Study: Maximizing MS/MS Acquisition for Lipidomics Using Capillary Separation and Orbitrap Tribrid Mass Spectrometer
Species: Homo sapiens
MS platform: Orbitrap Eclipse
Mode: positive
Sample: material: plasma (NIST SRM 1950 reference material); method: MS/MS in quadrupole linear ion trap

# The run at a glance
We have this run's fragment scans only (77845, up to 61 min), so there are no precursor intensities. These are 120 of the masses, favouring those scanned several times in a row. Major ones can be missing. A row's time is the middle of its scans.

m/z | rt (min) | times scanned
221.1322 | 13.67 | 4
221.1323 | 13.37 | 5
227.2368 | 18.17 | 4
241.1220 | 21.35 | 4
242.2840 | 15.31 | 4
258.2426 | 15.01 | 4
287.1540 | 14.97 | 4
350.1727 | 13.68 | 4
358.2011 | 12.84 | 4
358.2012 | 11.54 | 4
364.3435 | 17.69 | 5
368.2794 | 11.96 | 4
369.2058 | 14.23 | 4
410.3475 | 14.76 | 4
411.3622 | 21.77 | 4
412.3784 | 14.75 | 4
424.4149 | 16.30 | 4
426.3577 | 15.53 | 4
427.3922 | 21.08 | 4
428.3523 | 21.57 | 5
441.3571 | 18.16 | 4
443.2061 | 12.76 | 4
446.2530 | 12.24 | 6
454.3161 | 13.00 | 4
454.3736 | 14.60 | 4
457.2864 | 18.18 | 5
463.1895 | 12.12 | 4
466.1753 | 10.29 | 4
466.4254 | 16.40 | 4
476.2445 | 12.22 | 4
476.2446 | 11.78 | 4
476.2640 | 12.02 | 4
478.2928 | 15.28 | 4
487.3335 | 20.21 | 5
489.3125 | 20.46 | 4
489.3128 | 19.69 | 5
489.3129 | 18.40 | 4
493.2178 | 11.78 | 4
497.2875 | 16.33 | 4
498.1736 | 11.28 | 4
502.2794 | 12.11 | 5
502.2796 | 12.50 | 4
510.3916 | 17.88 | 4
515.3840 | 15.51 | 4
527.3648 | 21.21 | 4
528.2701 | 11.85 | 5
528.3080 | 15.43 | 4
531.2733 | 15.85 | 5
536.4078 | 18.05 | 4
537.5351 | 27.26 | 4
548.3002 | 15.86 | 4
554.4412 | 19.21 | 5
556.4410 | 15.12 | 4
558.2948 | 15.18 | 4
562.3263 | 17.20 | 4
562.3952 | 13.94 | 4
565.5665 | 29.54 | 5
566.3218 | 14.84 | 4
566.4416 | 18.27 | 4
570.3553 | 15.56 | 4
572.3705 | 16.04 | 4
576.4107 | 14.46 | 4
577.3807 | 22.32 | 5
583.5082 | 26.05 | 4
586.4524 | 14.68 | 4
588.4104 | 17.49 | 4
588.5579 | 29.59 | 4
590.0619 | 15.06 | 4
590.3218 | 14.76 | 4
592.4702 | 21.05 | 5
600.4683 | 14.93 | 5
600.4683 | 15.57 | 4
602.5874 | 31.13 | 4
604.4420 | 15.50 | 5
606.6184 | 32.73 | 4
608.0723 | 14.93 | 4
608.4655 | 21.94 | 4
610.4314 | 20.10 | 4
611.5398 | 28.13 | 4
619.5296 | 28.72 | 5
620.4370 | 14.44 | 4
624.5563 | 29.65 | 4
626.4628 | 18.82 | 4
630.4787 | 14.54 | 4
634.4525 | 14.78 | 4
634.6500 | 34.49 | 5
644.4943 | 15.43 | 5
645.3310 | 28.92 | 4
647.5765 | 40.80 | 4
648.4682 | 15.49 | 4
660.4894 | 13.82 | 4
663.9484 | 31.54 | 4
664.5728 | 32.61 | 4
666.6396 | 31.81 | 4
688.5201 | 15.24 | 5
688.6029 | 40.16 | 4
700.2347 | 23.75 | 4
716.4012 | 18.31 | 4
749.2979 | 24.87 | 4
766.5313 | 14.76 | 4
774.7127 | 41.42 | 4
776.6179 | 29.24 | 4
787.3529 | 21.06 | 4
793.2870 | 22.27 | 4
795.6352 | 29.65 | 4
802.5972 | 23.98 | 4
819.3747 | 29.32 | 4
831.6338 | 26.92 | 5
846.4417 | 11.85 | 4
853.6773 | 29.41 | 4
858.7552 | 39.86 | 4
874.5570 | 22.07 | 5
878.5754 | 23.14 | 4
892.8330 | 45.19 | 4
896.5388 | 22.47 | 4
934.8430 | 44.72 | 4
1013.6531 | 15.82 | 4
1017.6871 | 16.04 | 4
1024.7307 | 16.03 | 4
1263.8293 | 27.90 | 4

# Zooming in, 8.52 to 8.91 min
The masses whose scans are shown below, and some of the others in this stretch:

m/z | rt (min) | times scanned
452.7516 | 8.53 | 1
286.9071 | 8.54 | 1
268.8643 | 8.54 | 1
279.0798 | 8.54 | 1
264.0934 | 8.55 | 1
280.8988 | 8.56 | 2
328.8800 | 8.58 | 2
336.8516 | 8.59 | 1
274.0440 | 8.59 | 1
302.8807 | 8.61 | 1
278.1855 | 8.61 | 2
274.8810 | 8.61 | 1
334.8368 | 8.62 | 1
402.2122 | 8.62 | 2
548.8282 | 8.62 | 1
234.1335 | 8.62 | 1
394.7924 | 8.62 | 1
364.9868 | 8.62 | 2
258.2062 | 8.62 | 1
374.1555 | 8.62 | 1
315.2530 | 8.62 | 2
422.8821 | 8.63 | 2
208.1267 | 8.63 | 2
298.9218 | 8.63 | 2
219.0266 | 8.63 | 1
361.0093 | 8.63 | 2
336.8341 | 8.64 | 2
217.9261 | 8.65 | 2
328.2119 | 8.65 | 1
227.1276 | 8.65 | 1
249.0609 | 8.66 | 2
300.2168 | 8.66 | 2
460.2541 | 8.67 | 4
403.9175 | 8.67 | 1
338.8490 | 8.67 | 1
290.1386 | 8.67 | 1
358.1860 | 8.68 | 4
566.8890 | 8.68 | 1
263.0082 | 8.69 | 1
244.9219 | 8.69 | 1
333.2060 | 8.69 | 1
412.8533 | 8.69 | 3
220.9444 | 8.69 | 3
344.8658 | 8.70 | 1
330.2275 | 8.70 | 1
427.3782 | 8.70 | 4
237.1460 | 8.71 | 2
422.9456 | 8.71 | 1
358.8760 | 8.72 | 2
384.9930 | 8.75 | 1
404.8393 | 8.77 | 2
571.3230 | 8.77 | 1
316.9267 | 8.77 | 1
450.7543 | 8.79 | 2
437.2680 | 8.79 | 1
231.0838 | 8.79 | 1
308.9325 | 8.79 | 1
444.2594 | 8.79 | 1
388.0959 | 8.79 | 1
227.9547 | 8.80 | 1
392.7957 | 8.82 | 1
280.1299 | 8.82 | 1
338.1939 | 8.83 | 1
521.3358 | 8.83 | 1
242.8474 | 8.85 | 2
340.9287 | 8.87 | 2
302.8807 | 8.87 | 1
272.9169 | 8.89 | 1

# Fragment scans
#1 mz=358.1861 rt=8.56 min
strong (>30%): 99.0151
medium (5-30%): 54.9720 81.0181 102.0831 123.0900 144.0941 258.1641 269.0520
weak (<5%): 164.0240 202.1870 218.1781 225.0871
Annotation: Ion formula C17H28NO7+; adduct and structure open. This scan alone may not settle the call. Some main peaks are unassigned, so the spectrum may be mixed.

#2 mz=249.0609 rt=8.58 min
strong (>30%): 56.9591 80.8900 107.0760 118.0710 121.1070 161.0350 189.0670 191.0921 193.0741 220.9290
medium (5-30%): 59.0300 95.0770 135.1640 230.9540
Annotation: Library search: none. No formula scored well.

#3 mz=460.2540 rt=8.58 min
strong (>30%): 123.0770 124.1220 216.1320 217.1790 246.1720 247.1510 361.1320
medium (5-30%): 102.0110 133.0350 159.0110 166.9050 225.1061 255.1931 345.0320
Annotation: Ion formula probably C22H38NO9+. This scan alone may not settle the call. Some main peaks are unassigned, so the spectrum may be mixed.

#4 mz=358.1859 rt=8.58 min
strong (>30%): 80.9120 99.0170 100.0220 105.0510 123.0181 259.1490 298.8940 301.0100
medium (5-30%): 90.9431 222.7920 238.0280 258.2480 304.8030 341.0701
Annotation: Ion formula C17H28NO7+; adduct and structure open. This scan alone may not settle the call. Some main peaks are unassigned, so the spectrum may be mixed.

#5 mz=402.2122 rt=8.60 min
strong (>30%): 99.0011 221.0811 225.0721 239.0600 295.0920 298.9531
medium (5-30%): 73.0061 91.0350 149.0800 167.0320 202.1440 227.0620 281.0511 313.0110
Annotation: Likely siloxane background ion. This scan alone may not settle the call.

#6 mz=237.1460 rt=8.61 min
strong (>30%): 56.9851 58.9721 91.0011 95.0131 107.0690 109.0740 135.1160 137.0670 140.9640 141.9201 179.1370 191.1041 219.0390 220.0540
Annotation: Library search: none. No formula scored well. Precursor loses C2H6O to 191.1041.

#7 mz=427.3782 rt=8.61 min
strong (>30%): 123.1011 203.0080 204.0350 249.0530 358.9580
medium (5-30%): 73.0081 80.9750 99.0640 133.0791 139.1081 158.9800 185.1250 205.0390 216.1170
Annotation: Ion formula C26H51O4+; adduct and structure open. This scan alone may not settle the call. Some main peaks are unassigned, so the spectrum may be mixed.

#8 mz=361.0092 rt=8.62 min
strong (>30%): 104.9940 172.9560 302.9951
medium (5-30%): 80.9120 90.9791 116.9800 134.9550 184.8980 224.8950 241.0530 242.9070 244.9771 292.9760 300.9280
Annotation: Likely inorganic or metal-containing ion. This scan alone may not settle the call.

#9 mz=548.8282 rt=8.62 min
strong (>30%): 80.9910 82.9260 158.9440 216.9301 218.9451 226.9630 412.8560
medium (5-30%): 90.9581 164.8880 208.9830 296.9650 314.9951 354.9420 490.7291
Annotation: Likely inorganic or metal-containing ion.

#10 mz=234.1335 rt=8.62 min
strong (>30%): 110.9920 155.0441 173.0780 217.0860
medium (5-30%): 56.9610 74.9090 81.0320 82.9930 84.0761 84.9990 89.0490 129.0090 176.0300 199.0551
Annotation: Ion formula probably C10H20NO5+. Some main peaks are unassigned, so the spectrum may be mixed.

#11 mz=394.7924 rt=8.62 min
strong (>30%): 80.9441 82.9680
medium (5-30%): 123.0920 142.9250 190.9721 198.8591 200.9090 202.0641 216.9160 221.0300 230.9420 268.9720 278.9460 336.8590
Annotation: Likely inorganic or metal-containing ion.

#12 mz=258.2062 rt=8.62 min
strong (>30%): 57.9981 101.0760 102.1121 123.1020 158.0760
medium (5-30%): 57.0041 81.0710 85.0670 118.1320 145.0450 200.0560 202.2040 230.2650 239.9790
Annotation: Ion formula probably C14H28NO3+. This scan alone may not settle the call. Some main peaks are unassigned, so the spectrum may be mixed.

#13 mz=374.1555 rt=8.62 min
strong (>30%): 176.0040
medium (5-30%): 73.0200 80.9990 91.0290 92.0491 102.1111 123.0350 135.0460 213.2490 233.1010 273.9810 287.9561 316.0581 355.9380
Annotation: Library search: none. No formula scored well.

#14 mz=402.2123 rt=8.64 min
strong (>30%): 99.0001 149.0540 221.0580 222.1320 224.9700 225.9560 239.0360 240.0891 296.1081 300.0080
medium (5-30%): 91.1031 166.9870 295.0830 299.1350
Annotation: Ion formula probably C19H32NO8+. Another ion of the same compound would help confirm this. Some main peaks are unassigned, so the spectrum may be mixed.

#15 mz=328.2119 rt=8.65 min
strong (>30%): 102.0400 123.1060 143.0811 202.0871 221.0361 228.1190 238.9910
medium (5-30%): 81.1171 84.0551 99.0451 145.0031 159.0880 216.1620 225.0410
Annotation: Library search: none. No formula scored well.

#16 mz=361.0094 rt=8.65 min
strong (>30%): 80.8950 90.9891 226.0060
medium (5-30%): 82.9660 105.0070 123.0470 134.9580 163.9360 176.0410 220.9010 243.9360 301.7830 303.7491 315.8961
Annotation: Likely inorganic or metal-containing ion. This scan alone may not settle the call.

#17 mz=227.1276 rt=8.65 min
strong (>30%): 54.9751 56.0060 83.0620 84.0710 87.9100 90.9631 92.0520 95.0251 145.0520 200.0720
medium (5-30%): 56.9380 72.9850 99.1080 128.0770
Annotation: Ion formula probably C12H19O4+. Some main peaks are unassigned, so the spectrum may be mixed.

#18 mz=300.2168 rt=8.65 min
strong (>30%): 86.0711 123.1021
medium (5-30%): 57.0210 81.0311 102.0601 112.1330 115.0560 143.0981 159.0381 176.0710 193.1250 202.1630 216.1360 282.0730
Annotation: Ion formula probably C16H30NO4+. This scan alone may not settle the call. Some main peaks are unassigned, so the spectrum may be mixed.

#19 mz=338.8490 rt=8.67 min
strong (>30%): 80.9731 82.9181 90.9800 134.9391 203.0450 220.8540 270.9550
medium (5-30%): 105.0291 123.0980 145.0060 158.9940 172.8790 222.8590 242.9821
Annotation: Likely inorganic or metal-containing ion.

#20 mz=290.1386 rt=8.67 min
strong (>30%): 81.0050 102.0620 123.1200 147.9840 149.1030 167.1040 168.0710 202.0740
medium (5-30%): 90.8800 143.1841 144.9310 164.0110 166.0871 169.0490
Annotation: Ion formula probably C16H20NO4+. Some main peaks are unassigned, so the spectrum may be mixed.

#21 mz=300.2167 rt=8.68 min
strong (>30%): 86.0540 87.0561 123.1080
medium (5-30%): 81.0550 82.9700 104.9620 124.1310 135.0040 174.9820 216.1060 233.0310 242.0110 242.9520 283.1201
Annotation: Ion formula C16H30NO4+; adduct and structure open. This scan alone may not settle the call. Some main peaks are unassigned, so the spectrum may be mixed.

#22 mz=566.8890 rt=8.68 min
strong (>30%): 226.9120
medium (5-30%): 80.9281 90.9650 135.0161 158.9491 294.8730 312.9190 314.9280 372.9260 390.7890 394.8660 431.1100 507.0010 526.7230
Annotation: Likely salt cluster ion.

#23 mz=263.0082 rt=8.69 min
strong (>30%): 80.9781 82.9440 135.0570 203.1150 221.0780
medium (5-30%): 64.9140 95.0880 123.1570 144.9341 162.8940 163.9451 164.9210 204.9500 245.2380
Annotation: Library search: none. No formula scored well. Precursor loses C6H12O6 to 82.9440.

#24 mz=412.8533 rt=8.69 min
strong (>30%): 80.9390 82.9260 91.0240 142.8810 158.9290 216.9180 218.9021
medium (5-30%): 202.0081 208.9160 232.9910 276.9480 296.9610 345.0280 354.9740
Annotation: Likely inorganic or metal-containing ion.

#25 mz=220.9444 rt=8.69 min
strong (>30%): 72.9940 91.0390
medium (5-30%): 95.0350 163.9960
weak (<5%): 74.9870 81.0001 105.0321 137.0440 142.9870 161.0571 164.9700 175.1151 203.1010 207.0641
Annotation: Likely siloxane background ion. This scan alone may not settle the call.

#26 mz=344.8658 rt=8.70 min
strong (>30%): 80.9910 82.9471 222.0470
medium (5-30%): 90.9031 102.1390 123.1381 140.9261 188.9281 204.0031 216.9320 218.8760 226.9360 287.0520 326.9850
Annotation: Likely inorganic or metal-containing ion. This scan alone may not settle the call.

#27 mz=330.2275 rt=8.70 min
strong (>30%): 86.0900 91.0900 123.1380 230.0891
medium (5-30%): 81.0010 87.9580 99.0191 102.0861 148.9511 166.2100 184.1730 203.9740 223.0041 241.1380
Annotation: Ion formula probably C17H32NO5+. Some main peaks are unassigned, so the spectrum may be mixed.

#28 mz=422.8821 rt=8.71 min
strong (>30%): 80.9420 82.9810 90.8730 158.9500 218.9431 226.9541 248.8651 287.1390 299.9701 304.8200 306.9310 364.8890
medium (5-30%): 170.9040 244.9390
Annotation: Likely inorganic or metal-containing ion.

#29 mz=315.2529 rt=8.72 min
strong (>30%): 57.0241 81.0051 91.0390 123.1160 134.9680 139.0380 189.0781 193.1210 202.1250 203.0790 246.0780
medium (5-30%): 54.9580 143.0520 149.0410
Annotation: Ion formula C18H35O4+; adduct and structure open. Some main peaks are unassigned, so the spectrum may be mixed.

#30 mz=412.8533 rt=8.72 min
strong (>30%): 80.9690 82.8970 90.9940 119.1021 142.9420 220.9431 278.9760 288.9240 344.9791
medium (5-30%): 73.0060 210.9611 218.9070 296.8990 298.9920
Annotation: Likely inorganic or metal-containing ion. This scan alone may not settle the call.

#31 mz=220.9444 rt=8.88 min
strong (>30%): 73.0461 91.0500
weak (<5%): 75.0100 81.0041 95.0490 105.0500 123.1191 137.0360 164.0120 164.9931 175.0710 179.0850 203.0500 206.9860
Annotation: Likely siloxane background ion. This scan alone may not settle the call.

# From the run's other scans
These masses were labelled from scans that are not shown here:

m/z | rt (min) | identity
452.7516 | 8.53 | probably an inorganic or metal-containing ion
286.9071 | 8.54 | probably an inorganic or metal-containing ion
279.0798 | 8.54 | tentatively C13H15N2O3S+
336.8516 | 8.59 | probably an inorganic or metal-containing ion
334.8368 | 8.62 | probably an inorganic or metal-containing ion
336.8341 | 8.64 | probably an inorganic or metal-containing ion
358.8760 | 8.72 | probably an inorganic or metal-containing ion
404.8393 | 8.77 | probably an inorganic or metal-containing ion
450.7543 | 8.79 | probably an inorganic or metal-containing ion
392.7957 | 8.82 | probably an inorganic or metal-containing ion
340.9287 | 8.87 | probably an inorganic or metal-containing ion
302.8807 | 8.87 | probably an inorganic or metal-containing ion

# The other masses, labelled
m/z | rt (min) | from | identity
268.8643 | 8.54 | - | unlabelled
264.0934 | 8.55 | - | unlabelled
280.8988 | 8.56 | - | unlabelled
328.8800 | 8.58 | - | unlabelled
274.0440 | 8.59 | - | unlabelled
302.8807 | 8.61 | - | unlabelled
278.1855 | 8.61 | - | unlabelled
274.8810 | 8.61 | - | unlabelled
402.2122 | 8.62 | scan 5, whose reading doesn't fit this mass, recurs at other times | unlabelled (perhaps background, or a peak's tail)
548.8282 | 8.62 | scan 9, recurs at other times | probably an inorganic or metal-containing ion (perhaps background, or a peak's tail)
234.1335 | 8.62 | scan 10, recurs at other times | tentatively C10H20NO5+ (the spectrum may be mixed) (perhaps background, or a peak's tail)
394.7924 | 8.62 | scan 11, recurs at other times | probably an inorganic or metal-containing ion (perhaps background, or a peak's tail)
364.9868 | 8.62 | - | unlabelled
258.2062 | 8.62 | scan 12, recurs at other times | tentatively C14H28NO3+ (the spectrum may be mixed) (perhaps background, or a peak's tail)
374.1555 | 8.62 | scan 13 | unlabelled
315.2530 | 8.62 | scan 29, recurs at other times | probably C18H35O4+ (the spectrum may be mixed) (perhaps background, or a peak's tail)
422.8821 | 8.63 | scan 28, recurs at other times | probably an inorganic or metal-containing ion (perhaps background, or a peak's tail)
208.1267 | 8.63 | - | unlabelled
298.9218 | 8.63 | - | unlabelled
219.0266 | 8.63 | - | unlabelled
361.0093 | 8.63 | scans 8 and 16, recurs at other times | probably an inorganic or metal-containing ion (perhaps background, or a peak's tail)
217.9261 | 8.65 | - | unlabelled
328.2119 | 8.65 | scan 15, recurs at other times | unlabelled (perhaps background, or a peak's tail)
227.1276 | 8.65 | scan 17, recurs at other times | tentatively C12H19O4+ (the spectrum may be mixed) (perhaps background, or a peak's tail)
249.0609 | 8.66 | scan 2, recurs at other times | unlabelled (perhaps background, or a peak's tail)
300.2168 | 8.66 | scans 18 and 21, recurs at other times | tentatively C16H30NO4+ (the spectrum may be mixed) (perhaps background, or a peak's tail)
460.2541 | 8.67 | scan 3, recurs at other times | tentatively C22H38NO9+ (the spectrum may be mixed) (perhaps background, or a peak's tail)
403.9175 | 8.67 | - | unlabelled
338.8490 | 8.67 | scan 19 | probably an inorganic or metal-containing ion
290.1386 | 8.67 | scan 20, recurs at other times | tentatively C16H20NO4+ (the spectrum may be mixed) (perhaps background, or a peak's tail)
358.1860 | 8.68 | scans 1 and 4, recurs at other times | probably C17H28NO7+ (the spectrum may be mixed) (perhaps background, or a peak's tail)
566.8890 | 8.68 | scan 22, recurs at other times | probably a salt cluster ion (perhaps background, or a peak's tail)
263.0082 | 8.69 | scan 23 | unlabelled
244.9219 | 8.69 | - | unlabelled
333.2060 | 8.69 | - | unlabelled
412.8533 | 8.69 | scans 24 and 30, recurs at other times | probably an inorganic or metal-containing ion (perhaps background, or a peak's tail)
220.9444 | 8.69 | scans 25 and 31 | probably a siloxane background ion
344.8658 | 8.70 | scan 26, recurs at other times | probably an inorganic or metal-containing ion (perhaps background, or a peak's tail)
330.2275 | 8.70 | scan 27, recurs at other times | tentatively C17H32NO5+ (the spectrum may be mixed) (perhaps background, or a peak's tail)
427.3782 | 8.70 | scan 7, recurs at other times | probably C26H51O4+ (the spectrum may be mixed) (perhaps background, or a peak's tail)
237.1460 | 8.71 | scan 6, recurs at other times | unlabelled (perhaps background, or a peak's tail)
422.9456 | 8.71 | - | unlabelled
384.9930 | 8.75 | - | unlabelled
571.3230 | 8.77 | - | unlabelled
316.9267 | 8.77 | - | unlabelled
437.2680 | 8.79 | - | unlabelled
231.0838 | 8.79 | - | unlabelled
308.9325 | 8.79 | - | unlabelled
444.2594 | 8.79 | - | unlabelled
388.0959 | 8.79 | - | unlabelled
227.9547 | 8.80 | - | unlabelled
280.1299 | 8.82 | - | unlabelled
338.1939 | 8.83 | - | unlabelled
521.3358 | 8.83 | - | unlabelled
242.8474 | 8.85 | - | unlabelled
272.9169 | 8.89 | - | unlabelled